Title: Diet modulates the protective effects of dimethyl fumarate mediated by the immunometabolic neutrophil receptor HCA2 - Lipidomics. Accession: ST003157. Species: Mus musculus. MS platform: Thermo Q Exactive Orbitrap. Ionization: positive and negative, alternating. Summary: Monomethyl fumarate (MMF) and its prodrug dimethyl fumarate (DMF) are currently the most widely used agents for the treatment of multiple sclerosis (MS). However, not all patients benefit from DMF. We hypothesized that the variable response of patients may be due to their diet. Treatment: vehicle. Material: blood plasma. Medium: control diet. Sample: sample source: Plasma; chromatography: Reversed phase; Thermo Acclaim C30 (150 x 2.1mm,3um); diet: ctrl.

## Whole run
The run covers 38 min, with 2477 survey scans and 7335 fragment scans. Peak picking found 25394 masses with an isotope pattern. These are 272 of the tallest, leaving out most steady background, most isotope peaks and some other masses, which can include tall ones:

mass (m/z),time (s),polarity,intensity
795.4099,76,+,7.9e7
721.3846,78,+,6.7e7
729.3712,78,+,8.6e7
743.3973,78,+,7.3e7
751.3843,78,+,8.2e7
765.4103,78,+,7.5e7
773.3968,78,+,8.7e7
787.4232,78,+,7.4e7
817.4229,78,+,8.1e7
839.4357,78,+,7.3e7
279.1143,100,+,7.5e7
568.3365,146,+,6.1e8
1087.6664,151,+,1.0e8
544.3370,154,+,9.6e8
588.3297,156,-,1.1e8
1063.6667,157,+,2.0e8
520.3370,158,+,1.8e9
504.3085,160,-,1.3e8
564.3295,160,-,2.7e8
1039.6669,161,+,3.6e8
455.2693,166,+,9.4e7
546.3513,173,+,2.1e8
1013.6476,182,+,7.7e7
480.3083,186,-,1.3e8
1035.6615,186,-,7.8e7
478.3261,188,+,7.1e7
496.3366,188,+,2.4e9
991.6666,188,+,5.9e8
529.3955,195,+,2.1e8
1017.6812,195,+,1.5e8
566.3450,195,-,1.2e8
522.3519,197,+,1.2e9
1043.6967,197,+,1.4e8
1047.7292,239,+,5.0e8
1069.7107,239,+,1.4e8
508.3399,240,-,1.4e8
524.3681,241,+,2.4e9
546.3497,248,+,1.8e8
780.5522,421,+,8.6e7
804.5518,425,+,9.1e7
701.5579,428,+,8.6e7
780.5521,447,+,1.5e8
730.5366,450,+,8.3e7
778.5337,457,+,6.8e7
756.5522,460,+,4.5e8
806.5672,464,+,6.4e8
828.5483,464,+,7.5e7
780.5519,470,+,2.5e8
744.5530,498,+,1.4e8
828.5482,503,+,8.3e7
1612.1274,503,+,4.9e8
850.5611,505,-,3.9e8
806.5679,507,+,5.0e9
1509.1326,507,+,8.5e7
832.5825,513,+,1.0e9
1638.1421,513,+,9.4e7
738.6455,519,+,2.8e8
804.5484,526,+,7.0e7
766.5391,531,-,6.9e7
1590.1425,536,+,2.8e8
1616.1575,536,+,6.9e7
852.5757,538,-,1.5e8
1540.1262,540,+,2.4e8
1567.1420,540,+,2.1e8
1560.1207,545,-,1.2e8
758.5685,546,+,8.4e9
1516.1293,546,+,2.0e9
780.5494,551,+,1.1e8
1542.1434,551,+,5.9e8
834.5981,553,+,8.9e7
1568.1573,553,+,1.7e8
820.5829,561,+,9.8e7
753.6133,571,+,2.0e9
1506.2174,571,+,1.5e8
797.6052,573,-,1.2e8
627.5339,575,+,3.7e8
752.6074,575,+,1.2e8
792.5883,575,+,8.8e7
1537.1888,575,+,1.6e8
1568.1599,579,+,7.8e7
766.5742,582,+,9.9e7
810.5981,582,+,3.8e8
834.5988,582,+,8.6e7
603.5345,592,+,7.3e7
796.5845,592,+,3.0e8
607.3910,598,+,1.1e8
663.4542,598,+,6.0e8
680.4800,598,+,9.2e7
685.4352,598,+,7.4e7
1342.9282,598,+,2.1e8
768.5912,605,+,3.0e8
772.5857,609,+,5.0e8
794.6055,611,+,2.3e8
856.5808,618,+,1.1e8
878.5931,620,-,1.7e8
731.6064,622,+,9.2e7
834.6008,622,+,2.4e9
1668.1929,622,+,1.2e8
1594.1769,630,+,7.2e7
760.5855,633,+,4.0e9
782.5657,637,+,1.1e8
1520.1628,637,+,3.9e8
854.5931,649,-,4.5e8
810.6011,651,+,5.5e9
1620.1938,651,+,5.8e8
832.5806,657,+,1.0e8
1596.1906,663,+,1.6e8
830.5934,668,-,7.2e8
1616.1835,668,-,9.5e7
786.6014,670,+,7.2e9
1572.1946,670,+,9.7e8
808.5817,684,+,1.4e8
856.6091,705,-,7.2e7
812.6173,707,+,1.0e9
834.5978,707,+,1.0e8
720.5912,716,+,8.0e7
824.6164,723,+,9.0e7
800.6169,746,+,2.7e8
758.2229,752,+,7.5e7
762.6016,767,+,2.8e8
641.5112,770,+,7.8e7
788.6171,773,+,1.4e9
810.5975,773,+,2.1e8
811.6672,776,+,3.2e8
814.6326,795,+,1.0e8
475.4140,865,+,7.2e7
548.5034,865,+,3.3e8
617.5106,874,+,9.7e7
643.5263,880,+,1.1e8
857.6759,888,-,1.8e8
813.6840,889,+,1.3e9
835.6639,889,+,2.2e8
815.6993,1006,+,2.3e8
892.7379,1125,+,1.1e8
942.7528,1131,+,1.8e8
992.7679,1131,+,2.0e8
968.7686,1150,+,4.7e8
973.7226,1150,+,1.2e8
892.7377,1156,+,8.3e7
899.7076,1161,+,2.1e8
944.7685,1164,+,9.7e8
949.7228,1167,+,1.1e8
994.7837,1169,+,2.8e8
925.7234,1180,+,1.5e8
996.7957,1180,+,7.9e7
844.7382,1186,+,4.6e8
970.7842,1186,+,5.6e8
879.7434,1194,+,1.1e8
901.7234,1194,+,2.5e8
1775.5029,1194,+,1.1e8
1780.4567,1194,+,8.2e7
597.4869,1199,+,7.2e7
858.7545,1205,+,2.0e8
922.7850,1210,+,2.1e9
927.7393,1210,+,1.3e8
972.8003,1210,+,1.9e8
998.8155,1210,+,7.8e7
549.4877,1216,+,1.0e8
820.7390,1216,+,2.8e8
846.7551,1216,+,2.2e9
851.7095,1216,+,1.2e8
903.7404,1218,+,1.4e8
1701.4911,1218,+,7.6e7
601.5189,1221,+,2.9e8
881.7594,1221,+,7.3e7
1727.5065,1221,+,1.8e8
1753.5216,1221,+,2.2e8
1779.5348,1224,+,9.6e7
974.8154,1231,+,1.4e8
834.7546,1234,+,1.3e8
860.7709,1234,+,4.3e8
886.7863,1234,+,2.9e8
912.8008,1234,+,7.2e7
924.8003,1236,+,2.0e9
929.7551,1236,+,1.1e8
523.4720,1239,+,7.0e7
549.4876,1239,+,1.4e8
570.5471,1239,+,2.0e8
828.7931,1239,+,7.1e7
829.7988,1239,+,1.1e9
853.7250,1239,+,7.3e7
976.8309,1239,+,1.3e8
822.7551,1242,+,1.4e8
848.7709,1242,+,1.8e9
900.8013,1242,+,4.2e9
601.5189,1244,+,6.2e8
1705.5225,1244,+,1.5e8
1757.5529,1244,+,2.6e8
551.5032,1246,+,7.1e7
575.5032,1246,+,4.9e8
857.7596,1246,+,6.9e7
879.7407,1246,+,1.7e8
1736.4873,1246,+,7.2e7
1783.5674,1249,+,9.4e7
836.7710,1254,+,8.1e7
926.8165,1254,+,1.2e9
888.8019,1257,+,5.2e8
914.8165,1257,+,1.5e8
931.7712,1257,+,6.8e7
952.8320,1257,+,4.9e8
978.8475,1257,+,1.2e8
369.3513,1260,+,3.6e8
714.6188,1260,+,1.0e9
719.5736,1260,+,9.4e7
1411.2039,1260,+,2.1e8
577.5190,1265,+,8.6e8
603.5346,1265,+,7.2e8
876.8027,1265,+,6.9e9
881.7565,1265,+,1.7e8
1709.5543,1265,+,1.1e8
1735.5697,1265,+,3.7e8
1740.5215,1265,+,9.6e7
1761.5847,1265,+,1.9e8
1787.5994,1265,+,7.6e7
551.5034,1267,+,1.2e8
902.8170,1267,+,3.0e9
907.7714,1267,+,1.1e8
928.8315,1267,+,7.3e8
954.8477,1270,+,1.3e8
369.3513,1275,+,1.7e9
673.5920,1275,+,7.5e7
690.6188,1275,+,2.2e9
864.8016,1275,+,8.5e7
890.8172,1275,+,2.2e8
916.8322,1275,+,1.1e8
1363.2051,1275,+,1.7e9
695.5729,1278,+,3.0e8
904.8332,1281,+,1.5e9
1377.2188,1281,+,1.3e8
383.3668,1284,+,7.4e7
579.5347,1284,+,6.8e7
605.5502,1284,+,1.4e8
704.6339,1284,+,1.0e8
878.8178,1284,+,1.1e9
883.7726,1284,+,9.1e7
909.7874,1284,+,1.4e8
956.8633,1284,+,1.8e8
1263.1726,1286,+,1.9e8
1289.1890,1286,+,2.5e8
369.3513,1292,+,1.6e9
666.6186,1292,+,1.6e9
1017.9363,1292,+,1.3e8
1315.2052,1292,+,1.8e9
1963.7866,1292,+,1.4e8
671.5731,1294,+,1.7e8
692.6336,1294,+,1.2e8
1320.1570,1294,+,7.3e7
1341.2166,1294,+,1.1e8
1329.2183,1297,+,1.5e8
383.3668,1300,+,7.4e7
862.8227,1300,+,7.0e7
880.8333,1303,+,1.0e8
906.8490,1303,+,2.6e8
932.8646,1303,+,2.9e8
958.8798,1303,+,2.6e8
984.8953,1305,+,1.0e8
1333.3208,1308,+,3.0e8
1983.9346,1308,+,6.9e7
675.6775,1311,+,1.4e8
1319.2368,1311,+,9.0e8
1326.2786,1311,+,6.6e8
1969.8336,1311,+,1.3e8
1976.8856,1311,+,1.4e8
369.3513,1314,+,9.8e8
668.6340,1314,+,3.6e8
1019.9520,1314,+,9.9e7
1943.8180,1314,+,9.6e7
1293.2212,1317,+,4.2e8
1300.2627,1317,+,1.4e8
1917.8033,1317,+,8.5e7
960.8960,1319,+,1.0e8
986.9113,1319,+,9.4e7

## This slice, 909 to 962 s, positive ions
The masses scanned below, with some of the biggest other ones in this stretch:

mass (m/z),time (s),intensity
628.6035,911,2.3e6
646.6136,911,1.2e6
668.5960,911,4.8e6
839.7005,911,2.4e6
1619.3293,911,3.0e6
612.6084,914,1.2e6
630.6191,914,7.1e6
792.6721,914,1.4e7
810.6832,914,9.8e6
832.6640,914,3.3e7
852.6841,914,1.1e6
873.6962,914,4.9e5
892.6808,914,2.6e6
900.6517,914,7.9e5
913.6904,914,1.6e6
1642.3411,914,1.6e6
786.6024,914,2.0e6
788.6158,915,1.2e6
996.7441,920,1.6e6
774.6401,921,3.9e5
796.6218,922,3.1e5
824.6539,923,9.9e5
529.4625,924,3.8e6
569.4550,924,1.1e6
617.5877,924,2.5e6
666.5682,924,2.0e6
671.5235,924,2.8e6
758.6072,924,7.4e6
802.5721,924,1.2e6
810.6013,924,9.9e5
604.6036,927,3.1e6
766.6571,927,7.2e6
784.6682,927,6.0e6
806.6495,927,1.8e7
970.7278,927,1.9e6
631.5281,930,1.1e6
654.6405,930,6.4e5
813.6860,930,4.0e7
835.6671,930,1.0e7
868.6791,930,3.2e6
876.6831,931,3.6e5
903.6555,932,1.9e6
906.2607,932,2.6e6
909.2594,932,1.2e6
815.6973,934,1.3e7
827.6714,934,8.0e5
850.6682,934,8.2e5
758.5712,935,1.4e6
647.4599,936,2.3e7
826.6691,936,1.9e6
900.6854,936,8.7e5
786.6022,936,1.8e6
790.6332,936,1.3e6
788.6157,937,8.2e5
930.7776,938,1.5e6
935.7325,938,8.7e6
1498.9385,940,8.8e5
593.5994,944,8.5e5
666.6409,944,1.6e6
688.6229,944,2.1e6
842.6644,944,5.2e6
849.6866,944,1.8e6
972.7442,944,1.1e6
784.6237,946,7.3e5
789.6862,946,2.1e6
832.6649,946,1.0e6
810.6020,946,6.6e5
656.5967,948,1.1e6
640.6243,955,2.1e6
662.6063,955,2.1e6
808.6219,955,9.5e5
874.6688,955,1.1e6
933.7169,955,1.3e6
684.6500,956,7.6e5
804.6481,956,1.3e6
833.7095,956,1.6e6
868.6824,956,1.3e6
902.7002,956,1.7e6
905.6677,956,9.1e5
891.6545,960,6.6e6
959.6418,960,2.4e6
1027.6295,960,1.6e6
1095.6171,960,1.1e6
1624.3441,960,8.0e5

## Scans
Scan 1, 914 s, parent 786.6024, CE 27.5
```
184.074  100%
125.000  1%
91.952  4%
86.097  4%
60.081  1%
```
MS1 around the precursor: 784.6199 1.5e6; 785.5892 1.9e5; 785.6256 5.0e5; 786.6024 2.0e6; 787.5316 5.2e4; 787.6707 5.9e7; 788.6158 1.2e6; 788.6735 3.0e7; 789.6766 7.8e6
[M+H]+ of PC 36:2, C44H84NO8P (rule-based lipid annotation).
Fragment ions: 184.074 C5H15NO4P+

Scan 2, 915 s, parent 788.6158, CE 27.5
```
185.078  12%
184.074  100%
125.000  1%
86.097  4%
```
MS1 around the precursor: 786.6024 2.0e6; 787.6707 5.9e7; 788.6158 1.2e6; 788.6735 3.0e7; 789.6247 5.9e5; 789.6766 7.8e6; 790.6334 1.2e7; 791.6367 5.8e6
C44H87NO8P+; most likely C44H86NO8P as [M+H]+. No structure assigned. (p = 0.99).
Fragment ions: 184.074 C5H15NO4P+

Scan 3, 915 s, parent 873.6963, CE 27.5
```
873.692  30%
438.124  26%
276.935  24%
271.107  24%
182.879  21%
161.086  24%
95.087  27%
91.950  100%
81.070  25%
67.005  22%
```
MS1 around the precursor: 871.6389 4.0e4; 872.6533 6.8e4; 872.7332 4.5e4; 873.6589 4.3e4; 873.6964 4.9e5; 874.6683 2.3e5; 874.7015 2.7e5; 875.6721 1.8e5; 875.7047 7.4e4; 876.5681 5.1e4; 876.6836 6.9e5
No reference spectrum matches. Formula: undetermined. Fragments with one fitting formula: 95.087 C7H11+, 81.070 C6H9+.

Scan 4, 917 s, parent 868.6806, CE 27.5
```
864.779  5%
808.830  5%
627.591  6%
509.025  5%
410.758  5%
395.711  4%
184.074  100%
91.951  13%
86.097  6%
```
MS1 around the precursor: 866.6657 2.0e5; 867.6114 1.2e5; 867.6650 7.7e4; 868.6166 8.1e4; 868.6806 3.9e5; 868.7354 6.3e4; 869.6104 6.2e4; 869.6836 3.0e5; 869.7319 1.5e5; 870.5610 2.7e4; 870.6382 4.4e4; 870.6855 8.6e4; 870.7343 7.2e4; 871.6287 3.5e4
Fragments are those of a phosphatidylcholine. Mass fits PC 42:3, C50H94NO8P, as [M+H]+. Sum composition; the individual chains are not resolved.
Fragment ions: 86.097 C5H12N+ | 184.074 C5H15NO4P+ | 627.591 C39H79O5+

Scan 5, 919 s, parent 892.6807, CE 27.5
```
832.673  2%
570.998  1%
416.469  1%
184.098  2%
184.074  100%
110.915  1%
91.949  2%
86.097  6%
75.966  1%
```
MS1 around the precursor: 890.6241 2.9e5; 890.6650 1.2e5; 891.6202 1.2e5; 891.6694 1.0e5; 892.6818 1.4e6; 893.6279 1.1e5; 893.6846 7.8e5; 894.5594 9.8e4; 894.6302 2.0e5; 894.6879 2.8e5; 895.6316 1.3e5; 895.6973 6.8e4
Lipid: PC 44:5 (C52H94NO8P, [M+H]+). Only the total of carbons and double bonds is known.
Fragment ions: 86.097 C5H12N+ | 184.074 C5H15NO4P+

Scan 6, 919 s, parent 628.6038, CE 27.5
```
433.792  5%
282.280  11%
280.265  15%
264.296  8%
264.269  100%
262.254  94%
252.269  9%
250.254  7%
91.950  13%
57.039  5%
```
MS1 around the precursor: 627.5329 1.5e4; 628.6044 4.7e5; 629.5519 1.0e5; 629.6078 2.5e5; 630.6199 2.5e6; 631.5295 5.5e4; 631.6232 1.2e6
Lipid: Cer 42:3;O2 (C42H79NO3, [M+H-H2O]+).
Fragment ions: 250.254 C17H32N+ | 252.269 C17H34N+ | 262.254 C18H32N+ | 264.269 C18H34N+ | 280.265 C18H34NO+ | 282.280 C18H36NO+

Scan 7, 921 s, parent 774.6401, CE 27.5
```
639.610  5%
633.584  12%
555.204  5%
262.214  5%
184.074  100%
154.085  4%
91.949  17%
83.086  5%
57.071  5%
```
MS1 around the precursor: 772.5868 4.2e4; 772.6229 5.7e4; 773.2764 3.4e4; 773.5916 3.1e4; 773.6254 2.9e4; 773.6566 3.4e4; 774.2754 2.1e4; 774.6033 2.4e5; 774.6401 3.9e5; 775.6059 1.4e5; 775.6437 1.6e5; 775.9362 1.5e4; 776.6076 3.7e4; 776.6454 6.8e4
Level 3: PC O-36:1 | C44H88NO7P | [M+H]+.
Fragment ions: 57.071 C4H9+ | 83.086 C6H11+ | 184.074 C5H15NO4P+ | 633.584 C41H77O4+

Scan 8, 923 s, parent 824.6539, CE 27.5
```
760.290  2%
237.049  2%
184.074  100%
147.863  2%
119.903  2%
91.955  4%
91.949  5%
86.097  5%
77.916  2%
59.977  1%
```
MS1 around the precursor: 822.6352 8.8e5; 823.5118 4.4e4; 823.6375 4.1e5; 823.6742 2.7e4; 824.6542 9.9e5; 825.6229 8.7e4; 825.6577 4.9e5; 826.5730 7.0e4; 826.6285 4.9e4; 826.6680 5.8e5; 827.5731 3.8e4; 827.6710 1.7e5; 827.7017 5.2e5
Lipid: PC O-40:4 (C48H90NO7P, [M+H]+).
Fragment ions: 86.097 C5H12N+ | 184.074 C5H15NO4P+

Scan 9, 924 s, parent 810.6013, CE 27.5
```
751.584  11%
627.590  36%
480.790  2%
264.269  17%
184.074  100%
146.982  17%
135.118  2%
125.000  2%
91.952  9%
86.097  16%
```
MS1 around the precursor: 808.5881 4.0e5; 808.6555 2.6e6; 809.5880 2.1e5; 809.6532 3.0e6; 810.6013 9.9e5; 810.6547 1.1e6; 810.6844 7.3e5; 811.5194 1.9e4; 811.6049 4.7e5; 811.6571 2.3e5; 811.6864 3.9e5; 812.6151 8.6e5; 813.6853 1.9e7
C46H85NO8P+; most likely C46H84NO8P as [M+H]+. No structure assigned. (p = 0.96).
Fragment ions: 86.097 C5H12N+ | 184.074 C5H15NO4P+ | 264.269 C18H34N+

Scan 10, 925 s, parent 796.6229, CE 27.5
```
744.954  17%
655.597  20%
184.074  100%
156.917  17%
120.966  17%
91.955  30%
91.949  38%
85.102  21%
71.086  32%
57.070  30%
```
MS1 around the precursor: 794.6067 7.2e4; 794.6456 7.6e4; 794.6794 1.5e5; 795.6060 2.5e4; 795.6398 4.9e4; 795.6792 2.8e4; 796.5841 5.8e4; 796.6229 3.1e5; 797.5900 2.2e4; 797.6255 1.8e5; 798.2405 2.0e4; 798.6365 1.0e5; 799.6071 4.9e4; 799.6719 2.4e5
Composition C44H88NNaO7P+; not identified further. Another ion of the same compound would help confirm this. (p = 0.91).
Fragment ions: 57.070 C4H9+ | 71.086 C5H11+ | 85.102 C6H13+

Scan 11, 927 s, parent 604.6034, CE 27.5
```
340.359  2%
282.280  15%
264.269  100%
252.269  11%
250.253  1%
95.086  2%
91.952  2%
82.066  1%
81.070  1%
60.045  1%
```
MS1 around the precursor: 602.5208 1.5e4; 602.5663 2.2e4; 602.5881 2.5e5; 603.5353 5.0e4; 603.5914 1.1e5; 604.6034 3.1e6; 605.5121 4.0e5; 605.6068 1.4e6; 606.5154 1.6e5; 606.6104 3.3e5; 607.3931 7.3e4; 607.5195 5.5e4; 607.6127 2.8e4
Cer 18:1;O2/22:0, C40H79NO3, [M+H-H2O]+; ceramide by its class-specific fragments.
Fragment ions: 252.269 C17H34N+ | 264.269 C18H34N+ | 282.280 C18H36NO+

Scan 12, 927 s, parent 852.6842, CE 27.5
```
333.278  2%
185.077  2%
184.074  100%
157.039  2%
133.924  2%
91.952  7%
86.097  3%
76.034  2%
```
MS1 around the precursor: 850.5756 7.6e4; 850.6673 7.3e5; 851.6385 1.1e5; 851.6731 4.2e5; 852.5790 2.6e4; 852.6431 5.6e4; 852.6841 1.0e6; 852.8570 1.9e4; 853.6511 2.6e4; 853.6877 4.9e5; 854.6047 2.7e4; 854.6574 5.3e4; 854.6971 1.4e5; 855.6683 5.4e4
[M+H]+ of PC O-42:4, C50H94NO7P (rule-based lipid annotation).
Fragment ions: 184.074 C5H15NO4P+

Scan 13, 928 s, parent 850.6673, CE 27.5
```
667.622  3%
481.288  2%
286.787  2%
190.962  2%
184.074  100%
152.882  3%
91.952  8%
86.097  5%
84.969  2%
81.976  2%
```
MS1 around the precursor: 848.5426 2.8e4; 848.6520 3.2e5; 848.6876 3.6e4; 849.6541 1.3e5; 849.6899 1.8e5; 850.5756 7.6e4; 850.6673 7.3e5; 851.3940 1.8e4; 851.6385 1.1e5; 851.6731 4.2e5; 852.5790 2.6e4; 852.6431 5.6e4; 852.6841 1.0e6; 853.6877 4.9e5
Level 3: PC O-42:5 | C50H92NO7P | [M+H]+. Only the total of carbons and double bonds is known.
Fragment ions: 86.097 C5H12N+ | 184.074 C5H15NO4P+

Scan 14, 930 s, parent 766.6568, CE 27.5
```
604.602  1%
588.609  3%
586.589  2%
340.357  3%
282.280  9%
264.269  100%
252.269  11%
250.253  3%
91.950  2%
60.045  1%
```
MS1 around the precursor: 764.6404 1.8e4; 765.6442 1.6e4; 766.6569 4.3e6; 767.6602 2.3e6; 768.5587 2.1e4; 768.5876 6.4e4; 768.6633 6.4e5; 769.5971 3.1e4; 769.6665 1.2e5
C46H88NO7+; most likely C46H89NO8 as [M+H-H2O]+. No structure assigned. (p = 0.99).
Fragment ions: 252.269 C17H34N+ | 264.269 C18H34N+ | 282.280 C18H36NO+

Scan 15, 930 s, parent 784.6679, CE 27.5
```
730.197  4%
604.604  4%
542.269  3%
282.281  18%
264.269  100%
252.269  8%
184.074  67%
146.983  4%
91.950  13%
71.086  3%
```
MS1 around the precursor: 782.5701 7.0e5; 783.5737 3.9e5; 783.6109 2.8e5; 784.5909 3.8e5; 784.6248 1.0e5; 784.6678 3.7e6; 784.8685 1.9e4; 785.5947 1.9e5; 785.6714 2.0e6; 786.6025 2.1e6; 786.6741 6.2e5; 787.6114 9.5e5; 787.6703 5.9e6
Fragments are those of a hexosylceramide. Mass fits HexCer 18:1;O2/22:0, C46H89NO8, as [M+H]+.
Fragment ions: 252.269 C17H34N+ | 264.269 C18H34N+ | 282.281 C18H36NO+ | 604.604 C40H78NO2+

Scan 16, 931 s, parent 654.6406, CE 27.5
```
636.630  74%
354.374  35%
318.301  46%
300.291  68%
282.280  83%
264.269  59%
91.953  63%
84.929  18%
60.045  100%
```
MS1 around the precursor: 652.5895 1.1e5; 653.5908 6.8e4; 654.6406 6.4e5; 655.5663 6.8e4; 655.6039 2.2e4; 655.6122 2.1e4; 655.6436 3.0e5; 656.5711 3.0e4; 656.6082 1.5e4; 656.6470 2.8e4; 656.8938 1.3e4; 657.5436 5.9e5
C41H84NO4+; most likely C41H83NO4 as [M+H]+. No structure assigned. (p = 0.99).
Fragment ions: 60.045 C2H6NO+ | 264.269 C18H34N+ | 282.280 C18H36NO+ | 300.291 C18H38NO2+ | 318.301 C18H40NO3+ | 354.374 C23H48NO+ | 636.630 C41H82NO3+ (loss of H2O)

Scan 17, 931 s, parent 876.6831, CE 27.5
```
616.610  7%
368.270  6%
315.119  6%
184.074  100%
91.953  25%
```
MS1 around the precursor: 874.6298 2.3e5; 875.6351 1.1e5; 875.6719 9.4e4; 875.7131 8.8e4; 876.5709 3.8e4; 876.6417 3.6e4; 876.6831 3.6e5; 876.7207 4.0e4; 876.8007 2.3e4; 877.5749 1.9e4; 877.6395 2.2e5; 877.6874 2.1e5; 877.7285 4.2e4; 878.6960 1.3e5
Level 3: PC O-44:6 | C52H94NO7P | [M+H]+.
Fragment ions: 184.074 C5H15NO4P+

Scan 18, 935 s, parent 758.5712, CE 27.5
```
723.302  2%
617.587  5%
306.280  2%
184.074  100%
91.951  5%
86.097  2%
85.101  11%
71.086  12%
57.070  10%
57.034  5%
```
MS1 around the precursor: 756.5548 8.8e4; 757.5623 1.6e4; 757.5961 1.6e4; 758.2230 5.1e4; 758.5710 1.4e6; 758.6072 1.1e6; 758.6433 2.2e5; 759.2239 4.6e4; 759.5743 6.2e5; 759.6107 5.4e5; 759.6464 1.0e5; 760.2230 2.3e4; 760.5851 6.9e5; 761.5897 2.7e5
Lipid: PC 34:2 (C42H80NO8P, [M+H]+).
Fragment ions: 57.034 C3H5O+ | 57.070 C4H9+ | 71.086 C5H11+ | 85.101 C6H13+ | 184.074 C5H15NO4P+ | 617.587 C41H77O3+

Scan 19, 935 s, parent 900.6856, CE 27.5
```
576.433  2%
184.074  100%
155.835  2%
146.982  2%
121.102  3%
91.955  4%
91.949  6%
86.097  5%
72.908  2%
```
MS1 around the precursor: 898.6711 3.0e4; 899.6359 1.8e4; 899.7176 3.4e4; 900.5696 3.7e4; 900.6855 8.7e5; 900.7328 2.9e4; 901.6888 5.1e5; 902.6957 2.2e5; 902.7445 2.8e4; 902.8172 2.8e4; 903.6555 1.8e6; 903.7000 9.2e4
Composition C54H95NO7P+; not identified further. (p = 0.93).
Fragment ions: 86.097 C5H12N+ | 184.074 C5H15NO4P+

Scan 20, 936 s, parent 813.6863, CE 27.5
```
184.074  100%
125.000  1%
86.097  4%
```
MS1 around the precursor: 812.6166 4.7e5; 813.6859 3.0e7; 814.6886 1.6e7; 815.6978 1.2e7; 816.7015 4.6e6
C47H94N2O6P+; most likely C47H93N2O6P as [M+H]+. No structure assigned. (p = 0.99).
Fragment ions: 86.097 C5H12N+ | 184.074 C5H15NO4P+

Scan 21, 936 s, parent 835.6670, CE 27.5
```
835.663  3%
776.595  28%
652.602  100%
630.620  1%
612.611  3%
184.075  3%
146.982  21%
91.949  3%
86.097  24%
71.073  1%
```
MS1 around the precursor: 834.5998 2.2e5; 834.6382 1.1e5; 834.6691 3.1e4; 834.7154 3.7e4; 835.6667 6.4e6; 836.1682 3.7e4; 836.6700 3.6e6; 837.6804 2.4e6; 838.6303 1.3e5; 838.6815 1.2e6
Comes out with scan 20, and the two masses fit one molecule, C47H93N2O6P, as [M+H]+ there and [M+Na]+ here. Lipid SM 42:2;O2 (C47H93N2O6P, [M+Na]+); chains and positions are not fixed. (p = 0.96).
Fragment ions: 86.097 C5H12N+ | 146.982 C2H5NaO4P+ | 776.595 C44H84NNaO6P+ (loss of C3H9N) | 835.663 C47H93N2NaO6P+ (precursor)

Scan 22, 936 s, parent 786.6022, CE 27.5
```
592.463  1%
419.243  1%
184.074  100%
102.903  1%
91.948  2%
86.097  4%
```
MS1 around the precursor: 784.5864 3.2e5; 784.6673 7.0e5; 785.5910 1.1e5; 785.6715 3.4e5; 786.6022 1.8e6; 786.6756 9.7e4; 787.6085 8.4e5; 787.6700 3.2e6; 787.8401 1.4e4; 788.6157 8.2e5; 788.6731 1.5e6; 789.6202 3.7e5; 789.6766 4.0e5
PC 36:2, C44H84NO8P, [M+H]+; phosphatidylcholine by its class-specific fragments.
Fragment ions: 184.074 C5H15NO4P+

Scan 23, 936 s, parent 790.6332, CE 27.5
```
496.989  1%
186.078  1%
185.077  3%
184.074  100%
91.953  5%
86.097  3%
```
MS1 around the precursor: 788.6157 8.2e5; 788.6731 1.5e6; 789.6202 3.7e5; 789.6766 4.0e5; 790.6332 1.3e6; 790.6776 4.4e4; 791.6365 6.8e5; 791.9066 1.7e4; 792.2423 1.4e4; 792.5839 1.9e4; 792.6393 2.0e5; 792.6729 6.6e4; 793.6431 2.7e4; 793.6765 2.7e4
phosphatidylcholine; PC 36:0; C44H88NO8P; [M+H]+.
Fragment ions: 184.074 C5H15NO4P+

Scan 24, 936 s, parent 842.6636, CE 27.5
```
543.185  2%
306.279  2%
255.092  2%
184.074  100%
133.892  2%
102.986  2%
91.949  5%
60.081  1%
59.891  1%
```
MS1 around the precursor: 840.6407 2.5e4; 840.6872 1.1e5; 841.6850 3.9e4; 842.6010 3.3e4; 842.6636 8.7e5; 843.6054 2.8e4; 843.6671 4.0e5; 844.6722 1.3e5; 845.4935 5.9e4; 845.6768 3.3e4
Lipid: PC 40:2 (C48H92NO8P, [M+H]+).
Fragment ions: 184.074 C5H15NO4P+

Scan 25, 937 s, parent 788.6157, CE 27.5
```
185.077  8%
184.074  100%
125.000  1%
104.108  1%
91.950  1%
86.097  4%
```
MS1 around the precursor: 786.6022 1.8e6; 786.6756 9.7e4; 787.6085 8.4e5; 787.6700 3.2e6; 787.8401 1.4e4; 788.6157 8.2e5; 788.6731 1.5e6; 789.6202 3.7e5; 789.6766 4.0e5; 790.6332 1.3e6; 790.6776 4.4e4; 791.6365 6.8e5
C44H87NO8P+; most likely C44H86NO8P as [M+H]+. No structure assigned. (p = 0.99).
Fragment ions: 86.097 C5H12N+ | 184.074 C5H15NO4P+

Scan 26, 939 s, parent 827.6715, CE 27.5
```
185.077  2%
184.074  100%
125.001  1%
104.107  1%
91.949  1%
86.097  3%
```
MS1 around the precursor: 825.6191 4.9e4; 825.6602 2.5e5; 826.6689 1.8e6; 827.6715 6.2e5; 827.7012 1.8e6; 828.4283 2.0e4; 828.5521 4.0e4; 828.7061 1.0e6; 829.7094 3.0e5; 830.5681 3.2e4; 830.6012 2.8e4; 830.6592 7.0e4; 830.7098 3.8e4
Likely the lipid PC O-40:3 (C48H92NO7P, [M+H]+). What was isolated is the M+1 isotope of that ion. (p = 0.80) The spectrum may be mixed.

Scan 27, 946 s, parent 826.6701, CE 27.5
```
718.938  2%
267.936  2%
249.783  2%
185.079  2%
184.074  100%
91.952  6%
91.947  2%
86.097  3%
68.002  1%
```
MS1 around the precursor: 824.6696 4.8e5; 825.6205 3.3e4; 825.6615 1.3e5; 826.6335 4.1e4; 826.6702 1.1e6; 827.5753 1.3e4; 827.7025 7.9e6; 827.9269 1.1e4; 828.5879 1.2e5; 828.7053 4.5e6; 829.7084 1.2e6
ether phosphatidylcholine; PC O-40:3; C48H92NO7P; [M+H]+. Sum composition; the individual chains are not resolved.
Fragment ions: 184.074 C5H15NO4P+

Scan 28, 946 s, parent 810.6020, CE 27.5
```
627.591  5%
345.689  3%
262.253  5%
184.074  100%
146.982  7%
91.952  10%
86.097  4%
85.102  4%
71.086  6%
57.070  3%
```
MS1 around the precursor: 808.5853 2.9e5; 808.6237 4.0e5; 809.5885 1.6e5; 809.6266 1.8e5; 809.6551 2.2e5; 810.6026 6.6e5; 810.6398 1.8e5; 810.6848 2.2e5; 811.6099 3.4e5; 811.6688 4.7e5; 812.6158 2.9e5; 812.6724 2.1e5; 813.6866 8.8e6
C46H85NO8P+; most likely C46H84NO8P as [M+H]+. No structure assigned. (p = 0.94).
Fragment ions: 71.086 C5H11+ | 86.097 C5H12N+ | 184.074 C5H15NO4P+ | 262.253 C18H32N+

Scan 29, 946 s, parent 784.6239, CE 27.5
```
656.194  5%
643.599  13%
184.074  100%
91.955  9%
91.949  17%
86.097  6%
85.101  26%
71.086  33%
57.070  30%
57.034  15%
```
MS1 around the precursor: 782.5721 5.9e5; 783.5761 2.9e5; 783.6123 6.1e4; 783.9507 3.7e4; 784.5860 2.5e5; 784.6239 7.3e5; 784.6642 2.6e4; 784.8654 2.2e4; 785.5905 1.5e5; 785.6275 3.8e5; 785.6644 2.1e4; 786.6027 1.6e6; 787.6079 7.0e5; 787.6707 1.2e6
Level 4: C45H87NO7P+.
Fragment ions: 57.034 C3H5O+ | 57.070 C4H9+ | 71.086 C5H11+ | 85.101 C6H13+ | 86.097 C5H12N+ | 184.074 C5H15NO4P+

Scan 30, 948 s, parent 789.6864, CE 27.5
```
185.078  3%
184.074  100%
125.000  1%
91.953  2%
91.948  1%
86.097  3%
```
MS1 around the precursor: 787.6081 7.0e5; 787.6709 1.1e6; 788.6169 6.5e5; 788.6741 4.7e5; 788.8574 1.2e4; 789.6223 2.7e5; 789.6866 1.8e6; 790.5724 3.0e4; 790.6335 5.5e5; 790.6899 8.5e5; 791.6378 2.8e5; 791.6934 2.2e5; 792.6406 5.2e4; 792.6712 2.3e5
sphingomyelin; SM 40:0;O2; C45H93N2O6P; [M+H]+.
Fragment ions: 184.074 C5H15NO4P+

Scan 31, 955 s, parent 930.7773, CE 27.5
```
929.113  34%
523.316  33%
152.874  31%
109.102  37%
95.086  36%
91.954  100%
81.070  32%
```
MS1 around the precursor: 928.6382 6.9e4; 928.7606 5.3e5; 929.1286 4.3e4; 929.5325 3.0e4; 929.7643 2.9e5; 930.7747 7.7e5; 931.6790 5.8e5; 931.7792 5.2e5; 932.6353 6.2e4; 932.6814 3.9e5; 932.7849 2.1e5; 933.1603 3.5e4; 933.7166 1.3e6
Best ion formula, uncertain: C57H104NO8+. Another ion of the same compound would help confirm this. Some main peaks are unassigned, so the spectrum may be mixed.

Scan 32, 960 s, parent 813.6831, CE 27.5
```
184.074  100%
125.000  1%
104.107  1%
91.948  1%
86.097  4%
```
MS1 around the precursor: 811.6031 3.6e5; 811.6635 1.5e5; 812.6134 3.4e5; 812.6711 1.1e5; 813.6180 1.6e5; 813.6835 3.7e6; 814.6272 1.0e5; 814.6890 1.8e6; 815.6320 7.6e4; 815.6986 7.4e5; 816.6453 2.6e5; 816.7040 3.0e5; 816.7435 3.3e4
This mass peaks at the same time as that of scan 21, and the two masses fit one molecule, C47H93N2O6P, as [M+Na]+ there and [M+H]+ here. SM 42:2;O2, C47H93N2O6P, [M+H]+; sphingomyelin by its class-specific fragments.
Fragment ions: 184.074 C5H15NO4P+

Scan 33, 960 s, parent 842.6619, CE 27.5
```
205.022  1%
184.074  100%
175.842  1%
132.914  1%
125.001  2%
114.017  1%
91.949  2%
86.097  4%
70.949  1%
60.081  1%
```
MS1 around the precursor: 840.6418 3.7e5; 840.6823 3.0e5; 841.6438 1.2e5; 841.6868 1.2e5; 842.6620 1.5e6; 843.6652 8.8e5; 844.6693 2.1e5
Level 3: PC 40:2 | C48H92NO8P | [M+H]+. Only the total of carbons and double bonds is known.
Fragment ions: 184.074 C5H15NO4P+

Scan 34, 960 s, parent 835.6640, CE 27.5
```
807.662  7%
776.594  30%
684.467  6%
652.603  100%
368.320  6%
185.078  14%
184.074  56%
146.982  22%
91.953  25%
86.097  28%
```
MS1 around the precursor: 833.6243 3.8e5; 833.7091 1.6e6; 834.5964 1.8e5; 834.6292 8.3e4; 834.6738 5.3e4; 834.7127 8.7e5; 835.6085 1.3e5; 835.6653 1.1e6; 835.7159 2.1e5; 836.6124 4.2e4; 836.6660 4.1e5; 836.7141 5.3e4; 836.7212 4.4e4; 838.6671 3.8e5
This mass peaks at the same time as that of scan 20, and together they fit one molecule, C47H93N2O6P, as [M+H]+ there and [M+Na]+ here. That would make the ion C47H93N2NaO6P+.
Fragment ions: 86.097 C5H12N+ | 146.982 C2H5NaO4P+ | 776.594 C44H84NNaO6P+ (loss of C3H9N)

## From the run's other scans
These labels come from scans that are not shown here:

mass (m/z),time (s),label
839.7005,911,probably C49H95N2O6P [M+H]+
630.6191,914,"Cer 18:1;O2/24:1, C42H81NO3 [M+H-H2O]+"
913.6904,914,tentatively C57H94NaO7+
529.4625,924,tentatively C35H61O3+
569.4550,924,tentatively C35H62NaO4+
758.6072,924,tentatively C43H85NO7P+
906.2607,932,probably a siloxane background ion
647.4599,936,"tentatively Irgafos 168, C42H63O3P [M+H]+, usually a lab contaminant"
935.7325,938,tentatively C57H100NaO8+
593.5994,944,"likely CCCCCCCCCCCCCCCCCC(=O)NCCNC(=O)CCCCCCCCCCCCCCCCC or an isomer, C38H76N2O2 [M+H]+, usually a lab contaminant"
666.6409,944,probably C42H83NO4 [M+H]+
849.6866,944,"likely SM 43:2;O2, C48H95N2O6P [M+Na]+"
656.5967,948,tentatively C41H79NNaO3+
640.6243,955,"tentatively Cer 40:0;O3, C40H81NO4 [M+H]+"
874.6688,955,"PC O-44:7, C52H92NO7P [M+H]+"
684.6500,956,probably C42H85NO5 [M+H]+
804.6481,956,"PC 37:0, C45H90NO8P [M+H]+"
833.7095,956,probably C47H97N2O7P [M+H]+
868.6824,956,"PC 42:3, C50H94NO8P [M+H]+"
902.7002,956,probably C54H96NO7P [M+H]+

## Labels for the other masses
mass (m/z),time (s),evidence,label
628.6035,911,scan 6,"Cer 42:3;O2, C42H79NO3 [M+H-H2O]+"
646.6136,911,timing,probably [M+H]+ of the molecule that gives 628.6035 (Cer 42:3;O2)
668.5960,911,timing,probably [M+Na]+ of the molecule that gives 628.6035 (Cer 42:3;O2)
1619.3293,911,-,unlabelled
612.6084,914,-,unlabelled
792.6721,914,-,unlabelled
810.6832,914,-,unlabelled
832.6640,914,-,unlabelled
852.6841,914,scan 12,"PC O-42:4, C50H94NO7P [M+H]+"
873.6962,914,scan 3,unlabelled
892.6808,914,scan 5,"PC 44:5, C52H94NO8P [M+H]+"
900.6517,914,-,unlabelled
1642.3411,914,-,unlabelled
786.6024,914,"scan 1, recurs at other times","PC 36:2, C44H84NO8P [M+H]+ (perhaps background, or a peak's tail)"
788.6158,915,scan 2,probably C44H86NO8P [M+H]+
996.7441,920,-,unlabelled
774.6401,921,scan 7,"PC O-36:1, C44H88NO7P [M+H]+"
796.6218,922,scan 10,probably C44H88NNaO7P+
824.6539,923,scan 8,"PC O-40:4, C48H90NO7P [M+H]+"
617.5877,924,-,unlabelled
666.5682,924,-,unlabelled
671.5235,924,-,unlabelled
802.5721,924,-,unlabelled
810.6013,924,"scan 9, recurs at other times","probably C46H84NO8P [M+H]+ (perhaps background, or a peak's tail)"
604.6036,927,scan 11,"Cer 18:1;O2/22:0, C40H79NO3 [M+H-H2O]+"
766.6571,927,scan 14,probably C46H89NO8 [M+H-H2O]+
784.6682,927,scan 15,"HexCer 18:1;O2/22:0, C46H89NO8 [M+H]+"
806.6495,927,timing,probably [M+Na]+ of the molecule that gives 784.6682 (HexCer 18:1;O2/22:0)
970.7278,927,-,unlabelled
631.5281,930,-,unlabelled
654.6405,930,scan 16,probably C41H83NO4 [M+H]+
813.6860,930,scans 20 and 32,"SM 42:2;O2, C47H93N2O6P [M+H]+"
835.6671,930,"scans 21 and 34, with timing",probably [M+Na]+ of the molecule that gives 813.6860 (SM 42:2;O2)
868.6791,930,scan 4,"PC 42:3, C50H94NO8P [M+H]+"
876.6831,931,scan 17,"PC O-44:6, C52H94NO7P [M+H]+"
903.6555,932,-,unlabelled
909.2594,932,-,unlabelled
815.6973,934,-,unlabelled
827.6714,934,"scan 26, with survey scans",probably an isotope peak of 826.6691
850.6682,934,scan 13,"PC O-42:5, C50H92NO7P [M+H]+"
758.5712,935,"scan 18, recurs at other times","PC 34:2, C42H80NO8P [M+H]+ (perhaps background, or a peak's tail)"
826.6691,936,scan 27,"PC O-40:3, C48H92NO7P [M+H]+"
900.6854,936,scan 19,C54H95NO7P+
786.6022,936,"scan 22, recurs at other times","PC 36:2, C44H84NO8P [M+H]+ (perhaps background, or a peak's tail)"
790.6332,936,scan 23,"PC 36:0, C44H88NO8P [M+H]+"
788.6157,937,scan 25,probably C44H86NO8P [M+H]+
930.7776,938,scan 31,tentatively C57H104NO8+ (the spectrum may be mixed)
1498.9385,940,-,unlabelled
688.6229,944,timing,probably [M+Na]+ of the molecule that gives 666.6409 (C42H83NO4)
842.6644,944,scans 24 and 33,"PC 40:2, C48H92NO8P [M+H]+"
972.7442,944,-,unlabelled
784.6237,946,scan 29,C45H87NO7P+
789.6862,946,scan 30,"SM 40:0;O2, C45H93N2O6P [M+H]+"
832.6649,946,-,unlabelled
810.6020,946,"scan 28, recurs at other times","probably C46H84NO8P [M+H]+ (perhaps background, or a peak's tail)"
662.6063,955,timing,probably [M+Na]+ of the molecule that gives 640.6243 (tentatively Cer 40:0;O3)
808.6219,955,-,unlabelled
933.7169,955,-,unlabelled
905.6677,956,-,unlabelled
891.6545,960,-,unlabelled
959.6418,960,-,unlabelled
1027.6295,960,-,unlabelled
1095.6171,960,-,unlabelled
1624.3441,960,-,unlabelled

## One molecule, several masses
- At 911 s, 3 masses probably come from one molecule, Cer 42:3;O2 (C42H79NO3): 628.6035 [M+H-H2O]+, 646.6136 [M+H]+ and 668.5960 [M+Na]+.
- At 927 s, 2 masses probably come from one molecule, HexCer 18:1;O2/22:0 (C46H89NO8): 784.6682 [M+H]+ and 806.6495 [M+Na]+.
- At 930 s, 2 masses probably come from one molecule, SM 42:2;O2 (C47H93N2O6P): 813.6860 [M+H]+ and 835.6671 [M+Na]+.
- At 944 s, 2 masses probably come from one molecule, C42H83NO4: 666.6409 [M+H]+ and 688.6229 [M+Na]+.
- At 955 s, 2 masses probably come from one molecule, tentatively Cer 40:0;O3 (C40H81NO4): 640.6243 [M+H]+ and 662.6063 [M+Na]+.